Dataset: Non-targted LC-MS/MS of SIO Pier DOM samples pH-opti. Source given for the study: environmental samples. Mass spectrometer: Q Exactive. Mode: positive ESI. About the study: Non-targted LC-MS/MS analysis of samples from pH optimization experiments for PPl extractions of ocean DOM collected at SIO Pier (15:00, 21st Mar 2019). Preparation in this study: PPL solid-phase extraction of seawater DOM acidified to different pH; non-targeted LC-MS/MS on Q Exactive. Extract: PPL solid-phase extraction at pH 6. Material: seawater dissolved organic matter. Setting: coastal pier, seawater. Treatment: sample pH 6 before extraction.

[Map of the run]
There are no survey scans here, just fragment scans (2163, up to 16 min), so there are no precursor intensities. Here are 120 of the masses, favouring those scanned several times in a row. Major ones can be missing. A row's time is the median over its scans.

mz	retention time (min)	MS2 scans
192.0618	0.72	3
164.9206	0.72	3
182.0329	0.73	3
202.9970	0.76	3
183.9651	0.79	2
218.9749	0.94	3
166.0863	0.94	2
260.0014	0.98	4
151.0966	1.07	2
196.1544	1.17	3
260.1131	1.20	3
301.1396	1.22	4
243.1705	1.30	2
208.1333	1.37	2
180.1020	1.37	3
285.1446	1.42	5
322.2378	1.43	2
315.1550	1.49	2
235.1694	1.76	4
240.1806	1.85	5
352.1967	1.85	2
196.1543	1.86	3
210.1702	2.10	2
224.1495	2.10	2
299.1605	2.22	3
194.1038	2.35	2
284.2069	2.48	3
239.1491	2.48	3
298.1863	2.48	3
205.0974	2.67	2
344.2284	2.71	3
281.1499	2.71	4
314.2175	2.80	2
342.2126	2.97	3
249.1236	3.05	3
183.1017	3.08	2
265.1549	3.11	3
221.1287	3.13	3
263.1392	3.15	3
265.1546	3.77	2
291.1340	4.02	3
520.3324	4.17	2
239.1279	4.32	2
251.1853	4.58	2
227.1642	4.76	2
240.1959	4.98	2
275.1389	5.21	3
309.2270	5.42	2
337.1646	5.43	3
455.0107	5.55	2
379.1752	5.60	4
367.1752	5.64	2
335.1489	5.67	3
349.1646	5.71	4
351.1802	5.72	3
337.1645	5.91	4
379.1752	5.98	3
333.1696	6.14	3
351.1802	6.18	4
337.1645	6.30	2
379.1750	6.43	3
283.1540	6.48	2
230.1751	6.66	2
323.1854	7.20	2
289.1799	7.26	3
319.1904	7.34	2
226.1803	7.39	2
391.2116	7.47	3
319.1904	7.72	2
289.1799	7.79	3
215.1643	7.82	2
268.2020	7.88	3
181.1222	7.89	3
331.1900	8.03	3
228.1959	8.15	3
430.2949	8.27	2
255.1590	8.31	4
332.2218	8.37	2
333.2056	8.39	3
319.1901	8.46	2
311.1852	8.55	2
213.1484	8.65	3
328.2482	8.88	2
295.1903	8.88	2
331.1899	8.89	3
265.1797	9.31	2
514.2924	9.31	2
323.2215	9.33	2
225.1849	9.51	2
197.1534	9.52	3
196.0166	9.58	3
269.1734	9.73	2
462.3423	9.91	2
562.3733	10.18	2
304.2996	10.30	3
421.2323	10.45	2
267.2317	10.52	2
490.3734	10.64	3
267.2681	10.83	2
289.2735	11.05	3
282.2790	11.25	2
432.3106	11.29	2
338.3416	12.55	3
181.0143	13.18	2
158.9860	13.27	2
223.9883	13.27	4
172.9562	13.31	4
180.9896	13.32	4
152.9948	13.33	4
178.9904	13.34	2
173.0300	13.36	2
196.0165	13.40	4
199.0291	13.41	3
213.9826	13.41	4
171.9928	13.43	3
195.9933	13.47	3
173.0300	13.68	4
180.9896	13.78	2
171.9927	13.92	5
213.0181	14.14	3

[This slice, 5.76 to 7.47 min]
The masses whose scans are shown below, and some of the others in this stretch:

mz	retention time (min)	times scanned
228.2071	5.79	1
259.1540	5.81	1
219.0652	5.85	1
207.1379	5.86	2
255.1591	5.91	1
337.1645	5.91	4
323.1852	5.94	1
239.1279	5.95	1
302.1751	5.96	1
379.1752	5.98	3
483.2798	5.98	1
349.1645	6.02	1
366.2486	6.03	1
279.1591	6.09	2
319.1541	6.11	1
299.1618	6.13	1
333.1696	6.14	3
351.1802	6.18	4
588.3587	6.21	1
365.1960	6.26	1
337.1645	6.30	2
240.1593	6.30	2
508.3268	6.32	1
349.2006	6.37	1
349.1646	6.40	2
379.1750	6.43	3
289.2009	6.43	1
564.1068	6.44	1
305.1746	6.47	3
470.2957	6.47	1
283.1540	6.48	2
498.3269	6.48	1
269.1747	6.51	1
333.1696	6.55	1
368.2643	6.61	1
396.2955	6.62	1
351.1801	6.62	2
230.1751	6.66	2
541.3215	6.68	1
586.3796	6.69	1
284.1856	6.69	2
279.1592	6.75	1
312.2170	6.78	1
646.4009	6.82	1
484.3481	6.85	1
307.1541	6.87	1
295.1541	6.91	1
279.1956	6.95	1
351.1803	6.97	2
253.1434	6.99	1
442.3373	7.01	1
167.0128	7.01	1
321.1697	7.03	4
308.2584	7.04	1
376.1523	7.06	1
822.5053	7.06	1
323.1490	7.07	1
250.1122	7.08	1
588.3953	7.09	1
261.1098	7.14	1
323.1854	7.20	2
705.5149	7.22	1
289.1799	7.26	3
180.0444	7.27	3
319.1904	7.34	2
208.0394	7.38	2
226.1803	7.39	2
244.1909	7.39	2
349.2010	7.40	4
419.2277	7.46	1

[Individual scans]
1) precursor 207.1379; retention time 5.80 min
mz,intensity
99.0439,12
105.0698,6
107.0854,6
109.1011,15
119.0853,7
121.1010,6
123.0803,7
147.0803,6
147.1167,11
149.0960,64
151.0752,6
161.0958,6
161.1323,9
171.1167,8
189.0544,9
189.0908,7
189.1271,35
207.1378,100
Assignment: Ion formula C13H19O2+; adduct and structure open. (p = 1.00).
Annotated peaks: 99.0439 = C5H7O2+ (C8H12 lost); 105.0698 = C8H9+ (C5H10O2 lost); 107.0854 = C8H11+ (C5H8O2 lost); 109.1011 = C8H13+ (C5H6O2 lost); 119.0853 = C9H11+ (C4H8O2 lost); 121.1010 = C9H13+ (C4H6O2 lost); 123.0803 = C8H11O+ (C5H8O lost); 147.0803 = C10H11O+ (C3H8O lost); 147.1167 = C11H15+ (C2H4O2 lost); 149.0960 = C10H13O+ (C3H6O lost); 151.0752 = C9H11O2+ (C4H8 lost); 161.0958 = C11H13O+ (C2H6O lost); 161.1323 = C12H17+ (CH2O2 lost); 171.1167 = C13H15+ (2 H2O lost); 189.1271 = C13H17O+ (H2O lost); 207.1378 = precursor

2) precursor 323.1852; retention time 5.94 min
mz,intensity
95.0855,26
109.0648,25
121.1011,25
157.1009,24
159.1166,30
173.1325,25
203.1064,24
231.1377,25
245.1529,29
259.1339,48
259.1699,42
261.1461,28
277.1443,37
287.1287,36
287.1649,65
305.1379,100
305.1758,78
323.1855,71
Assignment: Ion formula C18H27O5+; adduct and structure open. (p = 0.99).
Annotated peaks: 95.0855 = C7H11+; 109.0648 = C7H9O+; 121.1011 = C9H13+; 157.1009 = C12H13+ (C6H14O5 lost); 159.1166 = C12H15+ (C6H12O5 lost); 173.1325 = C13H17+ (C5H10O5 lost); 203.1064 = C13H15O2+ (C5H12O3 lost); 231.1377 = C15H19O2+ (C3H8O3 lost); 245.1529 = C16H21O2+ (C2H6O3 lost); 259.1699 = C17H23O2+ (CH2O2 + H2O lost); 323.1855 = precursor

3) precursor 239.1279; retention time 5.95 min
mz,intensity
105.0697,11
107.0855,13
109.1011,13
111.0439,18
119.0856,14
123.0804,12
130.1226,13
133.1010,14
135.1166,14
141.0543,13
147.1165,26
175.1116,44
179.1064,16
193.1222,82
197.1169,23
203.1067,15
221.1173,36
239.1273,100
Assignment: C13H19O4+; most likely C13H18O4 as [M+H]+. No structure assigned. (p = 0.85).
Annotated peaks: 105.0697 = C8H9+ (C5H10O4 lost); 107.0855 = C8H11+ (C5H8O4 lost); 109.1011 = C8H13+ (C5H6O4 lost); 111.0439 = C6H7O2+ (C7H12O2 lost); 119.0856 = C9H11+ (C4H8O4 lost); 123.0804 = C8H11O+ (C5H8O3 lost); 133.1010 = C10H13+ (C3H6O4 lost); 135.1166 = C10H15+ (C3H4O4 lost); 141.0543 = C7H9O3+ (C6H10O lost); 147.1165 = C11H15+ (C2H4O4 lost); 175.1116 = C12H15O+ (CH2O2 + H2O lost); 179.1064 = C11H15O2+ (C2H4O2 lost); 193.1222 = C12H17O2+ (CH2O2 lost); 197.1169 = C11H17O3+ (C2H2O lost); 203.1067 = C13H15O2+ (2 H2O lost); 221.1173 = C13H17O3+ (H2O lost); 239.1273 = precursor

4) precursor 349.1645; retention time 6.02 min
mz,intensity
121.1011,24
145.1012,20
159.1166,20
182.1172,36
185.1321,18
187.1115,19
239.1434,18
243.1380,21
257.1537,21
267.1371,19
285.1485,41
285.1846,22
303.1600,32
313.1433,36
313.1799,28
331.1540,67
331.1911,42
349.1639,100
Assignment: C19H25O6+; most likely C19H24O6 as [M+H]+. No structure assigned. (p = 0.88).
Annotated peaks: 121.1011 = C9H13+; 145.1012 = C11H13+; 159.1166 = C12H15+ (C7H10O6 lost); 185.1321 = C14H17+ (C5H8O6 lost); 187.1115 = C13H15O+ (C6H10O5 lost); 239.1434 = C17H19O+ (C2H6O5 lost); 243.1380 = C16H19O2+ (C3H6O4 lost); 257.1537 = C17H21O2+ (C2H4O4 lost); 267.1371 = C18H19O2+; 285.1485 = C18H21O3+ (CH2O2 + H2O lost); 313.1433 = C19H21O4+ (2 H2O lost); 331.1540 = C19H23O5+ (H2O lost); 349.1639 = precursor

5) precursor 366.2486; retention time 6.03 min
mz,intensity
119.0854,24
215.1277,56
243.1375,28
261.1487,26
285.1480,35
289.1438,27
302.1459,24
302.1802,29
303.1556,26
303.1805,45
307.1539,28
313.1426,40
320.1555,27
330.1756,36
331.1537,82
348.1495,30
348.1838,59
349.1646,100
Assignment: Low-mass fragments fit 119.0854 C9H11+. No formula scored well. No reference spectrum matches.

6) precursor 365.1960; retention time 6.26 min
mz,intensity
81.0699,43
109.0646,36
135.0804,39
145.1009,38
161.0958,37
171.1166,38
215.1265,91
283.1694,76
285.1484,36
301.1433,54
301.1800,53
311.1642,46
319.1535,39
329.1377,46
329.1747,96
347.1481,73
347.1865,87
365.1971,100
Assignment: C20H29O6+; most likely C20H28O6 as [M+H]+. No structure assigned. (p = 0.82).
Annotated peaks: 81.0699 = C6H9+; 109.0646 = C7H9O+; 135.0804 = C9H11O+; 145.1009 = C11H13+; 161.0958 = C11H13O+; 171.1166 = C13H15+ (C7H14O6 lost); 283.1694 = C19H23O2+; 285.1484 = C18H21O3+; 301.1433 = C18H21O4+; 301.1800 = C19H25O3+ (CH2O2 + H2O lost); 311.1642 = C20H23O3+ (3 H2O lost); 319.1535 = C18H23O5+ (C2H6O lost); 329.1747 = C20H25O4+ (2 H2O lost); 365.1971 = precursor

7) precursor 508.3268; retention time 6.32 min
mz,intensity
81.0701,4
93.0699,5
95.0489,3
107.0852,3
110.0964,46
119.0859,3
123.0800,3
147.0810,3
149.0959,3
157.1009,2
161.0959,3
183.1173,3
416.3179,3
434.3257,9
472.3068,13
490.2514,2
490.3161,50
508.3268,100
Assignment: C28H46NO7+; most likely C28H45NO7 as [M+H]+. No structure assigned. (p = 0.87).
Annotated peaks: 81.0701 = C6H9+; 93.0699 = C7H9+; 95.0489 = C6H7O+; 107.0852 = C8H11+; 110.0964 = C7H12N+; 119.0859 = C9H11+; 123.0800 = C8H11O+; 147.0810 = C10H11O+; 149.0959 = C10H13O+; 157.1009 = C12H13+; 161.0959 = C11H13O+; 183.1173 = C14H15+; 434.3257 = C26H44NO4+ (C2H2O3 lost); 490.3161 = C28H44NO6+ (H2O lost); 508.3268 = precursor

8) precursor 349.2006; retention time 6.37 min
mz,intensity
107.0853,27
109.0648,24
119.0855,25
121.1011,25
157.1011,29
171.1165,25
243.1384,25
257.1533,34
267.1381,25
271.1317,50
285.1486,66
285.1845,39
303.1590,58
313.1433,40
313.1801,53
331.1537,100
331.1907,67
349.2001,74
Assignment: C20H29O5+; most likely C20H28O5 as [M+H]+. No structure assigned. (p = 0.87).
Annotated peaks: 107.0853 = C8H11+; 109.0648 = C7H9O+; 119.0855 = C9H11+; 121.1011 = C9H13+; 157.1011 = C12H13+ (C8H16O5 lost); 171.1165 = C13H15+ (C7H14O5 lost); 243.1384 = C16H19O2+ (C4H10O3 lost); 257.1533 = C17H21O2+ (C3H8O3 lost); 267.1381 = C18H19O2+; 271.1317 = C17H19O3+; 285.1486 = C18H21O3+; 285.1845 = C19H25O2+ (CH2O2 + H2O lost); 303.1590 = C18H23O4+ (C2H6O lost); 313.1801 = C20H25O3+ (2 H2O lost); 331.1907 = C20H27O4+ (H2O lost); 349.2001 = precursor

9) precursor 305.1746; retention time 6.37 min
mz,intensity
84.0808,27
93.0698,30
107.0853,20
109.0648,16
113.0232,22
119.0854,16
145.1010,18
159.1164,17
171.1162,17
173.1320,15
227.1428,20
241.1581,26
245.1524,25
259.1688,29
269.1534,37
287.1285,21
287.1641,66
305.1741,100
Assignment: Losses from the precursor: H2O to 287.1641, 2 H2O to 269.1534, CH2O2 to 259.1688, CH2O2 + H2O to 241.1581. Low-mass fragments fit 173.1320 C13H17+, 171.1162 C13H15+, 159.1164 C12H15+, 145.1010 C11H13+, 119.0854 C9H11+, 113.0232 C5H5O3+, 109.0648 C7H9O+, 107.0853 C8H11+, 93.0698 C7H9+, 84.0808 C5H10N+. Often a marker: 84.0808 (lysine or pipecolate immonium); isomers are possible. No formula scored well. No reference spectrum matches.

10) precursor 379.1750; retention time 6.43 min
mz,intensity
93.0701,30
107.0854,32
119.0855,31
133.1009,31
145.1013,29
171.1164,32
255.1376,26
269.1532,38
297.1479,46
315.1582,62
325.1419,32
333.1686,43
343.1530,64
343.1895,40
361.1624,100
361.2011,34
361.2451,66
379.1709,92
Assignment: C20H27O7+; most likely C20H26O7 as [M+H]+. No structure assigned. (p = 0.93).
Annotated peaks: 93.0701 = C7H9+; 107.0854 = C8H11+; 119.0855 = C9H11+; 133.1009 = C10H13+; 145.1013 = C11H13+; 171.1164 = C13H15+; 255.1376 = C17H19O2+ (C3H8O5 lost); 269.1532 = C18H21O2+ (C2H6O5 lost); 297.1479 = C19H21O3+; 315.1582 = C19H23O4+ (CH2O2 + H2O lost); 333.1686 = C19H25O5+ (CH2O2 lost); 343.1530 = C20H23O5+ (2 H2O lost); 379.1709 = precursor

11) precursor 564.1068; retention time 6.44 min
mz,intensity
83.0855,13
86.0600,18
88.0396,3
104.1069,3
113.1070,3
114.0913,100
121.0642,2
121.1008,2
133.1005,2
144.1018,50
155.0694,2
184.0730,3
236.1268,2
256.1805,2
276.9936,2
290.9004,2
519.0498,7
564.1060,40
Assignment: Low-mass fragments fit 144.1018 C7H14NO2+, 114.0913 C6H12NO+, 86.0600 C4H8NO+, 83.0855 C6H11+. No formula scored well. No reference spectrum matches.

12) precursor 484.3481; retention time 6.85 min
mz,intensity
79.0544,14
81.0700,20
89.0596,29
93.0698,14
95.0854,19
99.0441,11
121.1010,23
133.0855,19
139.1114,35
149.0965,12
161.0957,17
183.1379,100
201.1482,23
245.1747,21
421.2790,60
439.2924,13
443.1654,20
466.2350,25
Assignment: C23H50NO9+; most likely C23H46O9 as [M+NH4]+. No structure assigned. A better scan would help confirm this. (p = 0.89).
Annotated peaks: 79.0544 = C6H7+; 81.0700 = C6H9+; 89.0596 = C4H9O2+; 93.0698 = C7H9+; 95.0854 = C7H11+; 99.0441 = C5H7O2+; 121.1010 = C9H13+; 133.0855 = C6H13O3+; 139.1114 = C9H15O+; 149.0965 = C10H13O+; 161.0957 = C11H13O+; 183.1379 = C11H19O2+; 201.1482 = C11H21O3+; 245.1747 = C13H25O4+; 421.2790 = C21H41O8+

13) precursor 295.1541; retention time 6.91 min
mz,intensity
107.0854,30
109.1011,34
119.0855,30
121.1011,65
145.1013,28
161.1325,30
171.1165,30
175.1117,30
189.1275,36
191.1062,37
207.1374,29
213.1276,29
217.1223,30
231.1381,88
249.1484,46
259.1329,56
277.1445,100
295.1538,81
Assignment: C16H23O5+; most likely C16H22O5 as [M+H]+. No structure assigned. (p = 0.93).
Annotated peaks: 107.0854 = C8H11+ (C8H12O5 lost); 109.1011 = C8H13+ (C8H10O5 lost); 119.0855 = C9H11+ (C7H12O5 lost); 121.1011 = C9H13+ (C7H10O5 lost); 145.1013 = C11H13+ (C5H10O5 lost); 161.1325 = C12H17+ (C4H6O5 lost); 171.1165 = C13H15+ (C3H8O5 lost); 175.1117 = C12H15O+ (C4H8O4 lost); 189.1275 = C13H17O+ (C3H6O4 lost); 191.1062 = C12H15O2+ (C4H8O3 lost); 207.1374 = C13H19O2+ (C3H4O3 lost); 213.1276 = C15H17O+; 217.1223 = C14H17O2+ (C2H6O3 lost); 231.1381 = C15H19O2+ (CH2O2 + H2O lost); 249.1484 = C15H21O3+ (CH2O2 lost); 259.1329 = C16H19O3+ (2 H2O lost); 295.1538 = precursor

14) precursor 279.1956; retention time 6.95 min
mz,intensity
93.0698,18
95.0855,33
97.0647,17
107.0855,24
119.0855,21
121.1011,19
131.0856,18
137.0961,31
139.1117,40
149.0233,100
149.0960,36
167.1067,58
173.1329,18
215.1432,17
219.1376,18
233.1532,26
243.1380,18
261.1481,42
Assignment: Ion formula C17H27O3+; adduct and structure open. (p = 0.99).
Annotated peaks: 93.0698 = C7H9+ (C10H18O3 lost); 95.0855 = C7H11+ (C10H16O3 lost); 97.0647 = C6H9O+ (C11H18O2 lost); 107.0855 = C8H11+ (C9H16O3 lost); 119.0855 = C9H11+ (C8H16O3 lost); 121.1011 = C9H13+ (C8H14O3 lost); 131.0856 = C10H11+ (C7H16O3 lost); 137.0961 = C9H13O+ (C8H14O2 lost); 139.1117 = C9H15O+ (C8H12O2 lost); 149.0960 = C10H13O+ (C7H14O2 lost); 167.1067 = C10H15O2+ (C7H12O lost); 173.1329 = C13H17+ (C4H10O3 lost); 215.1432 = C15H19O+; 219.1376 = C14H19O2+ (C3H8O lost); 233.1532 = C15H21O2+ (C2H6O lost)

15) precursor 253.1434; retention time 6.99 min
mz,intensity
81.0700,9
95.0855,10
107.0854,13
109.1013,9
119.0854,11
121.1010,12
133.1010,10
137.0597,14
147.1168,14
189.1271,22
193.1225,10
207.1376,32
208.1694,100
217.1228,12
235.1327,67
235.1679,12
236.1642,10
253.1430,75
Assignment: Ion formula C14H21O4+; adduct and structure open. (p = 1.00).
Annotated peaks: 81.0700 = C6H9+ (C8H12O4 lost); 95.0855 = C7H11+ (C7H10O4 lost); 107.0854 = C8H11+ (C6H10O4 lost); 109.1013 = C8H13+ (C6H8O4 lost); 119.0854 = C9H11+ (C5H10O4 lost); 121.1010 = C9H13+ (C5H8O4 lost); 133.1010 = C10H13+ (C4H8O4 lost); 137.0597 = C8H9O2+ (C6H12O2 lost); 147.1168 = C11H15+ (C3H6O4 lost); 189.1271 = C13H17O+ (CH2O2 + H2O lost); 193.1225 = C12H17O2+ (C2H4O2 lost); 207.1376 = C13H19O2+ (CH2O2 lost); 217.1228 = C14H17O2+ (2 H2O lost); 235.1327 = C14H19O3+ (H2O lost); 253.1430 = precursor

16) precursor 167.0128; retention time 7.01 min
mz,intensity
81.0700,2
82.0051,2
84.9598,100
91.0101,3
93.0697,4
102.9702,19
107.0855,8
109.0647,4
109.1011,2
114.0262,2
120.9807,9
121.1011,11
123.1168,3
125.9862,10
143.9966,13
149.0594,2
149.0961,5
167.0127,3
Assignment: Likely inorganic or metal-containing ion. (p = 0.80)

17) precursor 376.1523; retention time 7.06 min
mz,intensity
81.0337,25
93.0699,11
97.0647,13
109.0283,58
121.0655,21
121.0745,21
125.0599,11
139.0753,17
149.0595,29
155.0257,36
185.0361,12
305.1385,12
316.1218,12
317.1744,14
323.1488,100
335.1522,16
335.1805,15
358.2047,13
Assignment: Low-mass fragments fit 139.0753 C8H11O2+, 125.0599 C7H9O2+, 109.0283 C6H5O2+, 97.0647 C6H9O+, 93.0699 C7H9+, 81.0337 C5H5O+. No formula scored well. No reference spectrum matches.

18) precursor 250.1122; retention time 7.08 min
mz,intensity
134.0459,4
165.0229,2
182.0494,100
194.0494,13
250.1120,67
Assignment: Tentatively N-(3-methylbut-2-enyl)-2-methylsulfanyl-7H-purin-6-amine, CSc1nc(NCC=C(C)C)c2[nH]cnc2n1 (C11H15N5S, [M+H]+). (p = 0.61).
Structure candidates for C11H15N5S [M+H]+, most likely first: N-(3-methylbut-2-enyl)-2-methylsulfanyl-7H-purin-6-amine, CSc1nc(NCC=C(C)C)c2[nH]cnc2n1 (61%); not listed (39%)
Annotated peaks: 182.0494 = C6H8N5S+ (C5H8 lost); 194.0494 = C7H8N5S+ (C4H8 lost); 250.1120 = precursor

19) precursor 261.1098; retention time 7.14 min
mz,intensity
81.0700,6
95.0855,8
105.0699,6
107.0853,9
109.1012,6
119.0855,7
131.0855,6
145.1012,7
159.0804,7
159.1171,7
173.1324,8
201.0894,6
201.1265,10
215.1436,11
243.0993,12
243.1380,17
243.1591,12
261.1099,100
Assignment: C13H18NaO4+; most likely C13H18O4 as [M+Na]+. No structure assigned. (p = 0.86).
Annotated peaks: 81.0700 = C6H9+ (C7H9NaO4 lost); 95.0855 = C7H11+ (C6H7NaO4 lost); 105.0699 = C8H9+ (C5H9NaO4 lost); 107.0853 = C8H11+ (C5H7NaO4 lost); 109.1012 = C8H13+ (C5H5NaO4 lost); 119.0855 = C9H11+ (C4H7NaO4 lost); 131.0855 = C10H11+ (C3H7NaO4 lost); 145.1012 = C11H13+ (C2H5NaO4 lost); 159.0804 = C11H11O+; 159.1171 = C12H15+ (CH3NaO4 lost); 243.0993 = C13H16NaO3+ (H2O lost); 261.1099 = precursor

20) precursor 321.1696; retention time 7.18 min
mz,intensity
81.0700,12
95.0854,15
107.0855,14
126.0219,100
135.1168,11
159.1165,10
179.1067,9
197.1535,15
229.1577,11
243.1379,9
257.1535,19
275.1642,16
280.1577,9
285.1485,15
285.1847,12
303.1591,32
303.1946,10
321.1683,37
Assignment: C18H25O5+; most likely C18H24O5 as [M+H]+. No structure assigned. A better scan would help confirm this. (p = 0.85).
Annotated peaks: 81.0700 = C6H9+; 95.0854 = C7H11+; 107.0855 = C8H11+; 135.1168 = C10H15+ (C8H10O5 lost); 159.1165 = C12H15+ (C6H10O5 lost); 179.1067 = C11H15O2+ (C7H10O3 lost); 197.1535 = C12H21O2+ (C6H4O3 lost); 229.1577 = C16H21O+ (C2H4O4 lost); 243.1379 = C16H19O2+ (C2H6O3 lost); 257.1535 = C17H21O2+ (CH2O2 + H2O lost); 275.1642 = C17H23O3+ (CH2O2 lost); 285.1485 = C18H21O3+ (2 H2O lost); 303.1591 = C18H23O4+ (H2O lost); 321.1683 = precursor

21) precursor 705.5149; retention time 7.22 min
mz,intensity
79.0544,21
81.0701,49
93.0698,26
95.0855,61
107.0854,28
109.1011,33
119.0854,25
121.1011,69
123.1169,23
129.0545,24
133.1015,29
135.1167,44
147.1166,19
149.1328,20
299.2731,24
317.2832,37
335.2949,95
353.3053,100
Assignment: Formula candidates: C38H73O11+ 0.82. If right, neutral C38H72O11, [M+H]+. Assuming C38H73O11+: peaks explained: 353.3053 C22H41O3+, 335.2949 C22H39O2+, 317.2832 C22H37O+, 299.2731 C22H35+, 149.1328 C11H17+, 147.1166 C11H15+, 135.1167 C10H15+, 133.1015 C10H13+, 129.0545 C6H9O3+, 123.1169 C9H15+, 121.1011 C9H13+, 119.0854 C9H11+, 109.1011 C8H13+, 107.0854 C8H11+, 95.0855 C7H11+, 93.0698 C7H9+, 81.0701 C6H9+, 79.0544 C6H7+. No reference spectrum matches.

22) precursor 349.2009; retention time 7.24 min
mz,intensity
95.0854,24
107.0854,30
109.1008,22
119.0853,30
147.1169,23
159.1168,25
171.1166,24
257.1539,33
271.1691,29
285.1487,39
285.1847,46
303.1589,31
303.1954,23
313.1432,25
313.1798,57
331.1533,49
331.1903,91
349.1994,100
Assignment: C20H29O5+; most likely C20H28O5 as [M+H]+. No structure assigned. (p = 0.86).
Annotated peaks: 95.0854 = C7H11+; 107.0854 = C8H11+; 109.1008 = C8H13+; 119.0853 = C9H11+; 147.1169 = C11H15+; 159.1168 = C12H15+ (C8H14O5 lost); 171.1166 = C13H15+ (C7H14O5 lost); 257.1539 = C17H21O2+ (C3H8O3 lost); 271.1691 = C18H23O2+ (C2H6O3 lost); 285.1487 = C18H21O3+; 285.1847 = C19H25O2+ (CH2O2 + H2O lost); 303.1589 = C18H23O4+ (C2H6O lost); 303.1954 = C19H27O3+ (CH2O2 lost); 313.1798 = C20H25O3+ (2 H2O lost); 331.1903 = C20H27O4+ (H2O lost); 349.1994 = precursor

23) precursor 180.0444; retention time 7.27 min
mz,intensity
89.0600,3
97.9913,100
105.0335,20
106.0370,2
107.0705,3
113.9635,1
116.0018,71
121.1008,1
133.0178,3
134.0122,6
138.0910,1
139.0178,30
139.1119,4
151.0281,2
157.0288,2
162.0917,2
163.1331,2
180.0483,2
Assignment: Reads as calcium adduct ion (CaC6H10N3O+). (p = 0.51)

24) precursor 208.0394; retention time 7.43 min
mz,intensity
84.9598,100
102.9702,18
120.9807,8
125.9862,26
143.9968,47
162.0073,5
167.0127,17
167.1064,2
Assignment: Reads as calcium adduct ion (CaC7H10N3O2+). (p = 0.80)

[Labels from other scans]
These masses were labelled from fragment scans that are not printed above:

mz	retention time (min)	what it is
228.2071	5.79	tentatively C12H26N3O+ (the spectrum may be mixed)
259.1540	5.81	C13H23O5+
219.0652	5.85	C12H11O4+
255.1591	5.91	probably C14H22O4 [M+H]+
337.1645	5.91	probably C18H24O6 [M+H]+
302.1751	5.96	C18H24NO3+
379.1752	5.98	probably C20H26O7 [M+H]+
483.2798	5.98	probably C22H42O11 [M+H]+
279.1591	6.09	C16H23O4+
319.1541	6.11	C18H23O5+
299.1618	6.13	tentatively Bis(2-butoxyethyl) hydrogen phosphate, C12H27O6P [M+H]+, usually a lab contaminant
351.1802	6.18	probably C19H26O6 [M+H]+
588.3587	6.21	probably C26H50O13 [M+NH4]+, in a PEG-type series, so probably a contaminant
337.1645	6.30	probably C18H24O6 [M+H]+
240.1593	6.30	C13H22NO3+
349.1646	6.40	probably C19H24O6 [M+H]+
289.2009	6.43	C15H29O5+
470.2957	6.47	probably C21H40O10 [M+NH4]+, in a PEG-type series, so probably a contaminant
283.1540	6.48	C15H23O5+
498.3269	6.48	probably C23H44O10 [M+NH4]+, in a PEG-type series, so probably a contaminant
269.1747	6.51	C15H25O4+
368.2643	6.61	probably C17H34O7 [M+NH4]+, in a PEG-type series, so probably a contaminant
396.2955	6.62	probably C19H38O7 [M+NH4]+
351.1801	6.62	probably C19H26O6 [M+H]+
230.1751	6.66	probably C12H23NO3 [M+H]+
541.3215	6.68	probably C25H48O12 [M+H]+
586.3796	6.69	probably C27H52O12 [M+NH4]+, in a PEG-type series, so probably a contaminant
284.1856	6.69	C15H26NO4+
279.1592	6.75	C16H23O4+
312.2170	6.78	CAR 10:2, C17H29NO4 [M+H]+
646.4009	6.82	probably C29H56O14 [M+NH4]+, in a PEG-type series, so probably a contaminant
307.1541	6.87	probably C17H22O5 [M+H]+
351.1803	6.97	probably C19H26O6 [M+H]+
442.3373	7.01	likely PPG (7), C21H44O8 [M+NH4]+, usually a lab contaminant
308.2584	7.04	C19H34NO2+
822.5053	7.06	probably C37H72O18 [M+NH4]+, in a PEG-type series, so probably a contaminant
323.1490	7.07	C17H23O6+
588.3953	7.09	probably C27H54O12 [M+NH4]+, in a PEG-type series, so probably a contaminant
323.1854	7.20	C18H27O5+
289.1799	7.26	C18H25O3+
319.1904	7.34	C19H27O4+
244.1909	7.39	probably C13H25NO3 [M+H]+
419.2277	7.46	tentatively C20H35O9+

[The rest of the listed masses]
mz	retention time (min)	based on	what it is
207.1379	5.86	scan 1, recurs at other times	C13H19O2+ (perhaps background, or a peak's tail)
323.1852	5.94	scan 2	C18H27O5+
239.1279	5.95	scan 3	probably C13H18O4 [M+H]+
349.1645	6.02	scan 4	probably C19H24O6 [M+H]+
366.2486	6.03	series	likely a PEG-type polymer or detergent, one of a series with steps of C2H4O
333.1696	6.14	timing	probably [M+H-H2O]+ of the molecule that gives 351.1802 (C19H26O6)
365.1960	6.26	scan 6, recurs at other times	probably C20H28O6 [M+H]+ (perhaps background, or a peak's tail)
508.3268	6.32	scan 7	probably C28H45NO7 [M+H]+
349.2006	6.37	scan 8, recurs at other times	probably C20H28O5 [M+H]+ (perhaps background, or a peak's tail)
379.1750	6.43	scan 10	probably C20H26O7 [M+H]+
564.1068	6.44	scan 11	not assigned
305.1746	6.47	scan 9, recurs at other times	not assigned (perhaps background, or a peak's tail)
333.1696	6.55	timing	probably [M+H-H2O]+ of the molecule that gives 351.1801 (C19H26O6)
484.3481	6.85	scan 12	probably C23H46O9 [M+NH4]+
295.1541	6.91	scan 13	probably C16H22O5 [M+H]+
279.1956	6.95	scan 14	C17H27O3+
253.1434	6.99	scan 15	C14H21O4+
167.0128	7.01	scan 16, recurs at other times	probably an inorganic or metal-containing ion (perhaps background, or a peak's tail)
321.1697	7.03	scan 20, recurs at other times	probably C18H24O5 [M+H]+ (perhaps background, or a peak's tail)
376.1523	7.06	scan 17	not assigned
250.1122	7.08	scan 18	tentatively N-(3-methylbut-2-enyl)-2-methylsulfanyl-7H-purin-6-amine, C11H15N5S [M+H]+
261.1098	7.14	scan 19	probably C13H18O4 [M+Na]+
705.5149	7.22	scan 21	not assigned
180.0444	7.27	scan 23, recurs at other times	probably a calcium adduct ion (perhaps background, or a peak's tail)
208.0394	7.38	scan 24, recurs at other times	probably a calcium adduct ion (perhaps background, or a peak's tail)
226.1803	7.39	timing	probably [M+H-H2O]+ of the molecule that gives 244.1909 (C13H25NO3)
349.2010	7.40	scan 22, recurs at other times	probably C20H28O5 [M+H]+ (perhaps background, or a peak's tail)

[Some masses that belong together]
- At 6.18 min, 2 masses probably come from one molecule, C19H26O6: 351.1802 [M+H]+ and 333.1696 [M+H-H2O]+.
- At 6.62 min, 2 masses probably come from one molecule, C19H26O6: 351.1801 [M+H]+ and 333.1696 [M+H-H2O]+.
- At 7.39 min, 2 masses probably come from one molecule, C13H25NO3: 244.1909 [M+H]+ and 226.1803 [M+H-H2O]+.